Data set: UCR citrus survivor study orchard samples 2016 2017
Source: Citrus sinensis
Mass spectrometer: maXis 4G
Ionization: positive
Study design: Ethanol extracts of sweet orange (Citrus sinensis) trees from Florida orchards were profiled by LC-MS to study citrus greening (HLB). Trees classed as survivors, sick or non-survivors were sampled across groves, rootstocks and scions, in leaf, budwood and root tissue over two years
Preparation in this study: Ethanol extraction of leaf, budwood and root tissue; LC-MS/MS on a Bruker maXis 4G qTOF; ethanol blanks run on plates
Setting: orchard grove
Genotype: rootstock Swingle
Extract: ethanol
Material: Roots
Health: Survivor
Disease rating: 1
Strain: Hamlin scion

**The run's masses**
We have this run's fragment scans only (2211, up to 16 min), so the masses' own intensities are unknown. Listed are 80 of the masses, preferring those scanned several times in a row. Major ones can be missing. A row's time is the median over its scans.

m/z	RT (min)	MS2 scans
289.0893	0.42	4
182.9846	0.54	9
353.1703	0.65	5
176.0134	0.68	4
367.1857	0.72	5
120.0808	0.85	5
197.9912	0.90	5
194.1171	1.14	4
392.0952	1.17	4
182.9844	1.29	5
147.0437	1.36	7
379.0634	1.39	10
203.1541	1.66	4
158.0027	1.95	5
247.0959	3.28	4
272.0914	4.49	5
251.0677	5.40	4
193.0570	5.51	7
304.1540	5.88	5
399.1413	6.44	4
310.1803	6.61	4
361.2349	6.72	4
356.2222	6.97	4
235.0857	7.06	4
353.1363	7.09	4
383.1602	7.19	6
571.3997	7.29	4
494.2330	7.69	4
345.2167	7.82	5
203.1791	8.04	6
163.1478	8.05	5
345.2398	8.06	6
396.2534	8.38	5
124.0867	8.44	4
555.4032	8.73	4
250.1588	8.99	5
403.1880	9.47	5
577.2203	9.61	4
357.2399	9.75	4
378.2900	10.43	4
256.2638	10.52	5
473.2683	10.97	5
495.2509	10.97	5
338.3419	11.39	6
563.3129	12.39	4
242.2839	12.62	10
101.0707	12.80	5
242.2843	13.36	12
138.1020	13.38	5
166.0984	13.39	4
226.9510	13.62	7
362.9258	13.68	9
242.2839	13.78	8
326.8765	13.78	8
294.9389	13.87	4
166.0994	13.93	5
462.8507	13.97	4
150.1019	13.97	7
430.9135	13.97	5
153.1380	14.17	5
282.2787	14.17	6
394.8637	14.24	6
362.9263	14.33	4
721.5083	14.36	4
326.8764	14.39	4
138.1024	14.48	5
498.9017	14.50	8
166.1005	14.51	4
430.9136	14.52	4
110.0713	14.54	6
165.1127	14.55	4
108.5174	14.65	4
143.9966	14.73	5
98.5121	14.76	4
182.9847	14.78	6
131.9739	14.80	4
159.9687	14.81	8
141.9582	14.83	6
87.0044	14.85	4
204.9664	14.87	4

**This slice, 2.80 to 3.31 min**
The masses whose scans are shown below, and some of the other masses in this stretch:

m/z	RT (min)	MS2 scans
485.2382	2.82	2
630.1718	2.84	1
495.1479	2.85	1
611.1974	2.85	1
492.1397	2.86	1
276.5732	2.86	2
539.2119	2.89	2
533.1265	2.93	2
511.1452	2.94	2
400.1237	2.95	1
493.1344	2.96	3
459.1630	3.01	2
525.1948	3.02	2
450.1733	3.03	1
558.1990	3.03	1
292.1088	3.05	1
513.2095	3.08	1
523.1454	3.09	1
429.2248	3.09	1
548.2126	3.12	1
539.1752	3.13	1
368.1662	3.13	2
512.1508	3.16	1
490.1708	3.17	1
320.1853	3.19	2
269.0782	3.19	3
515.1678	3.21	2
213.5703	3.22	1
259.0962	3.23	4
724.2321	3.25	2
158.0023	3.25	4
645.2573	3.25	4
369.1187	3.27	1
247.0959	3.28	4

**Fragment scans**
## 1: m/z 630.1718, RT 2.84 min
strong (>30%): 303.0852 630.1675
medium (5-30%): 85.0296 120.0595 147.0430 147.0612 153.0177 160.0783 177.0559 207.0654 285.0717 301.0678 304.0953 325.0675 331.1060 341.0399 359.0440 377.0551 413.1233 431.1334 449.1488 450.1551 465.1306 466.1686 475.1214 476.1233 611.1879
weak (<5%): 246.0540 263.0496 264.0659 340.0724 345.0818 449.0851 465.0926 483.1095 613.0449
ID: Fragments with one fitting formula: 85.0296 C4H5O2+. Formula candidates: C26H32NO17+, score 0.11.

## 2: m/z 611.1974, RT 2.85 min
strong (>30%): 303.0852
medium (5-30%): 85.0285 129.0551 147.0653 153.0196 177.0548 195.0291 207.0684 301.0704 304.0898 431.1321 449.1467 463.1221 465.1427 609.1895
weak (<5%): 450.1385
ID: Level 3: C28H34O15 | [M+H]+ | Hesperidin or isomer | COc1ccc(C2CC(=O)c3c(O)cc(OC4OC(COC5OC(C)C(O)C(O)C5O)C(O)C(O)C4O)cc3O2)cc1O The isomer Neohesperidin (COc1ccc(C2CC(=O)c3c(O)cc(OC4OC(CO)C(O)C(O)C4OC4OC(C)C(O)C(O)C4O)cc3O2)cc1O) fits about as well. Belongs to Phenylpropanoids and polyketides / Flavonoids.
Peak formulas, by exact mass:
85.0285 C4H5O2+
129.0551 C6H9O3+
177.0548 C10H9O3+
195.0291 C9H7O5+
301.0704 C16H13O6+
303.0852 C16H15O6+
431.1321 C22H23O9+

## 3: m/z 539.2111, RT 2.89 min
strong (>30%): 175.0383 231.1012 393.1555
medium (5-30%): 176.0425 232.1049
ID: Likely formula C26H34O12 ([M+H]+, ion C26H35O12+). Likely class: Coumarins and derivatives.
Peak formulas, by exact mass:
175.0383 C10H7O3+
231.1012 C14H15O3+
393.1555 C20H25O8+
Chance of each structure for C26H34O12 [M+H]+:
CC(C)=CCc1c(OC2OC(COC3OC(C)C(O)C(O)C3O)C(O)C(O)C2O)ccc2ccc(=O)oc12 (in silico) (0.18)
none of these (0.82)

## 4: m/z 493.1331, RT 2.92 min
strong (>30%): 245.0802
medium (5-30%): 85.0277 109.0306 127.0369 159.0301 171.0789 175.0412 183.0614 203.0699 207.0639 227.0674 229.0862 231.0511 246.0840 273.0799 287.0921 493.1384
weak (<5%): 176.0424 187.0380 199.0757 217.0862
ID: The ion is C23H25O12+. Likely class: Coumarins and derivatives.
Peak formulas, by exact mass:
85.0277 C4H5O2+
171.0789 C12H11O+
187.0380 C11H7O3+
199.0757 C13H11O2+
203.0699 C12H11O3+
207.0639 C11H11O4+
217.0862 C13H13O3+
229.0862 C14H13O3+
231.0511 C9H11O7+
245.0802 C14H13O4+
273.0799 C8H17O10+
287.0921 C16H15O5+
493.1384 C23H25O12+ (precursor)

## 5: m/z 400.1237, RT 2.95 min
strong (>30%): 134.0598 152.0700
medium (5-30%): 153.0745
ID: Likely formula C17H21NO10 ([M+H]+, ion C17H22NO10+).
Peak formulas, by exact mass:
134.0598 C8H8NO+
152.0700 C8H10NO2+
Chance of each structure for C17H21NO10 [M+H]+:
CNc1ccccc1C(=O)OC1OC(COC(=O)CC(=O)O)C(O)C(O)C1O (in silico) (0.14)
none of these (0.86)

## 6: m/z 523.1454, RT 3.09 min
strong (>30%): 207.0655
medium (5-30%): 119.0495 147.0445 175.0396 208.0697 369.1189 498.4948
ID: Likely formula C24H26O13 ([M+H]+, ion C24H27O13+). Likely class: Organooxygen compounds.
Peak formulas, by exact mass:
119.0495 C8H7O+
147.0445 C9H7O2+
175.0396 C10H7O3+
207.0655 C11H11O4+
369.1189 C17H21O9+

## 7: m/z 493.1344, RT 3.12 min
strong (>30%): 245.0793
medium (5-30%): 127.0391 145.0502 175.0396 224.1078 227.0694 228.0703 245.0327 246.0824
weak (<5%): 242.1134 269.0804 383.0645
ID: Ion formula probably C23H25O12+.
Peak formulas, by exact mass:
127.0391 C6H7O3+
145.0502 C6H9O4+
175.0396 C10H7O3+
227.0694 C14H11O3+
245.0793 C14H13O4+
269.0804 C16H13O4+

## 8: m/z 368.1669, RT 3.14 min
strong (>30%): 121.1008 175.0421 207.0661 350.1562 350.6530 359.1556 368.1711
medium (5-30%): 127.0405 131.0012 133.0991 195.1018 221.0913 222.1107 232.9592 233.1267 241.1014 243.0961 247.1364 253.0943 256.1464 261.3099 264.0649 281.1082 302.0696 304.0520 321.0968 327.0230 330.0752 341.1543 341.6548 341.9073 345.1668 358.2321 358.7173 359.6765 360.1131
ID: Neutral losses: H2O to 350.1562, HCN to 341.1543, C6H10O4 to 222.1107. Fragments with one fitting formula: 121.1008 C9H13+.

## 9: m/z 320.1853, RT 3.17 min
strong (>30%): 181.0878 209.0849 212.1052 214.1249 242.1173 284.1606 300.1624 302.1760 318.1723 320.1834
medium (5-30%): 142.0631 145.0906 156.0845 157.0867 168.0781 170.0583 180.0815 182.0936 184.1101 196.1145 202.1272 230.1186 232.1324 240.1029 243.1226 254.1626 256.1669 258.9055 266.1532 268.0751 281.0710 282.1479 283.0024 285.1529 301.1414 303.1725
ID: Likely formula C18H25NO4 ([M+H]+, ion C18H26NO4+).

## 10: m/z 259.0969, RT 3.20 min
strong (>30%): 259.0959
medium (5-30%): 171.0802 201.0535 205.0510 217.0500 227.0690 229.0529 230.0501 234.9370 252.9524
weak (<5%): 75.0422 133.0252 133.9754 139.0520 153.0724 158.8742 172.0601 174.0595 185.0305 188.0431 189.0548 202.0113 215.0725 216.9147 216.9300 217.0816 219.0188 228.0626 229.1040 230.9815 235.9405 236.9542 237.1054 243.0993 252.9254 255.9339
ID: Ion formula probably C15H15O4+.

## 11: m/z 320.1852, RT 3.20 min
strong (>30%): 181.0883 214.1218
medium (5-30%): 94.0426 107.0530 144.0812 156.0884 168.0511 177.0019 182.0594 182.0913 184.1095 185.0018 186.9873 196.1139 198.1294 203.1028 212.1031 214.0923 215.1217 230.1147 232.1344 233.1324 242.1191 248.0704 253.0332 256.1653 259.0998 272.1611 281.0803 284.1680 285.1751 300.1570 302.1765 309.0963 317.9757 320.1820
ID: Likely formula C18H25NO4 ([M+H]+, ion C18H26NO4+). Likely class: Indoles and derivatives.
Peak formulas, by exact mass:
144.0812 C10H10N+
214.1218 C14H16NO+
232.1344 C14H18NO2+
242.1191 C15H16NO2+
302.1765 C18H24NO3+
320.1820 C18H26NO4+ (precursor)

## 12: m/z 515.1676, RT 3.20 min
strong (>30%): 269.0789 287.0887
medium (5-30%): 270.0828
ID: The ion is C28H28NaO8+.

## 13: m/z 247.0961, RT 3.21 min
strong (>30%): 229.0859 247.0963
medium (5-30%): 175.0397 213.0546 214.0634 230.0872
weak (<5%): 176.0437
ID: Level 3: C14H14O4 | [M+H]+ | Marmesin or isomer | CC(C)(O)C1Cc2cc3ccc(=O)oc3cc2O1 The spectrum does not separate it from Aegelinol (CC1(C)Oc2cc3oc(=O)ccc3cc2CC1O). Belongs to Phenylpropanoids and polyketides > Coumarins and derivatives.
Peak formulas, by exact mass:
175.0397 C10H7O3+
229.0859 C14H13O3+
247.0963 C14H15O4+ (precursor)

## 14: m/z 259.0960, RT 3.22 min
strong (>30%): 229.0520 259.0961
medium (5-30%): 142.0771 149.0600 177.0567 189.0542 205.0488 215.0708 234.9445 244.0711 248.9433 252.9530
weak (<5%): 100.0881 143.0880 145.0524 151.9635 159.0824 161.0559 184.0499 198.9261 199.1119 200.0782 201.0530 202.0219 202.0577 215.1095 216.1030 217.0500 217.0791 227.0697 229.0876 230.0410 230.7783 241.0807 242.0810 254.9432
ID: Ion formula probably C15H15O4+.

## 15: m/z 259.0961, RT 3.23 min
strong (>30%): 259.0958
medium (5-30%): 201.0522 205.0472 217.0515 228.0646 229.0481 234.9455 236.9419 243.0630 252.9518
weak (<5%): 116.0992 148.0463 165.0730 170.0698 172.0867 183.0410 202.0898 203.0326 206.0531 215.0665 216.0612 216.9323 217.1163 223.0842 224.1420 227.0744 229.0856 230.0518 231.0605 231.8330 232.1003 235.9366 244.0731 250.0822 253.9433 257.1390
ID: Ion formula probably C15H15O4+.

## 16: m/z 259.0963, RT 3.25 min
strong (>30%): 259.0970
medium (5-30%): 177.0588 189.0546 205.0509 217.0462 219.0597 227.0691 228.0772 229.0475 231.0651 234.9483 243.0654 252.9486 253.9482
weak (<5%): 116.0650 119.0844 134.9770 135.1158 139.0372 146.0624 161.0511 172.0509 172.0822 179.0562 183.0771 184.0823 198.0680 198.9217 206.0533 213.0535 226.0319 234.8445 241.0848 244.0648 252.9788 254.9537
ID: The ion is C15H15O4+.

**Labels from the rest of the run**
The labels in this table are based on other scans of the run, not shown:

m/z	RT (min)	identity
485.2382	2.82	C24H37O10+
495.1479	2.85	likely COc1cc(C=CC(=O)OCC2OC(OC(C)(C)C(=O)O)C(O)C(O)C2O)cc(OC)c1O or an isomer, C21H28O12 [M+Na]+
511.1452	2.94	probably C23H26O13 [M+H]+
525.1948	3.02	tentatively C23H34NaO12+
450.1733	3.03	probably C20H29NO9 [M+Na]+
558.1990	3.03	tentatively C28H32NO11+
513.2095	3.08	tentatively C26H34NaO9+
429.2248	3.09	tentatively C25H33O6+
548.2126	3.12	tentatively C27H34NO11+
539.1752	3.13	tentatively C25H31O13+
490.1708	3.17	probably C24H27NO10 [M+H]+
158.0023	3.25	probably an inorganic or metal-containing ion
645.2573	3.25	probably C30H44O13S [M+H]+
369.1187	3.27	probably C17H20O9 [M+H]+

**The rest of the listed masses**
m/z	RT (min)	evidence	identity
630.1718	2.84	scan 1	unknown
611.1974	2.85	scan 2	tentatively Hesperidin or an isomer, C28H34O15 [M+H]+
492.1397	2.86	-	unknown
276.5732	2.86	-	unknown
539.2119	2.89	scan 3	probably C26H34O12 [M+H]+
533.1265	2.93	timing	probably [M+Na]+ of the molecule that gives 511.1452 (C23H26O13)
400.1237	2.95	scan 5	probably C17H21NO10 [M+H]+
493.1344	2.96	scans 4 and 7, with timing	probably [M+H-H2O]+ of the molecule that gives 511.1452 (C23H26O13)
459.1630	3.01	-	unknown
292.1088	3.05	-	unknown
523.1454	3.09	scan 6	probably C24H26O13 [M+H]+
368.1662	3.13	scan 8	unknown
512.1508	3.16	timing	probably [M+Na]+ of the molecule that gives 490.1708 (C24H27NO10)
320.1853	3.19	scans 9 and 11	probably C18H25NO4 [M+H]+
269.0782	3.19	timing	probably [M+Na]+ of the molecule that gives 247.0959 (tentatively Marmesin or an isomer)
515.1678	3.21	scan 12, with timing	probably [2M+Na]+ of the molecule that gives 247.0959 (tentatively Marmesin or an isomer)
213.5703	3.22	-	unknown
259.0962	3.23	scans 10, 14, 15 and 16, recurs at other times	tentatively C15H15O4+ (perhaps background, or a peak's tail)
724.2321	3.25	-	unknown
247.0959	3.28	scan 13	tentatively Marmesin or an isomer, C14H14O4 [M+H]+

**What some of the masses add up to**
- At 2.94 min, 3 masses probably come from one molecule, C23H26O13: 511.1452 [M+H]+, 533.1265 [M+Na]+ and 493.1344 [M+H-H2O]+.
- At 3.17 min, 2 masses probably come from one molecule, C24H27NO10: 490.1708 [M+H]+ and 512.1508 [M+Na]+.
- At 3.28 min, 3 masses probably come from one molecule, tentatively Marmesin or an isomer (C14H14O4): 247.0959 [M+H]+, 269.0782 [M+Na]+ and 515.1678 [2M+Na]+.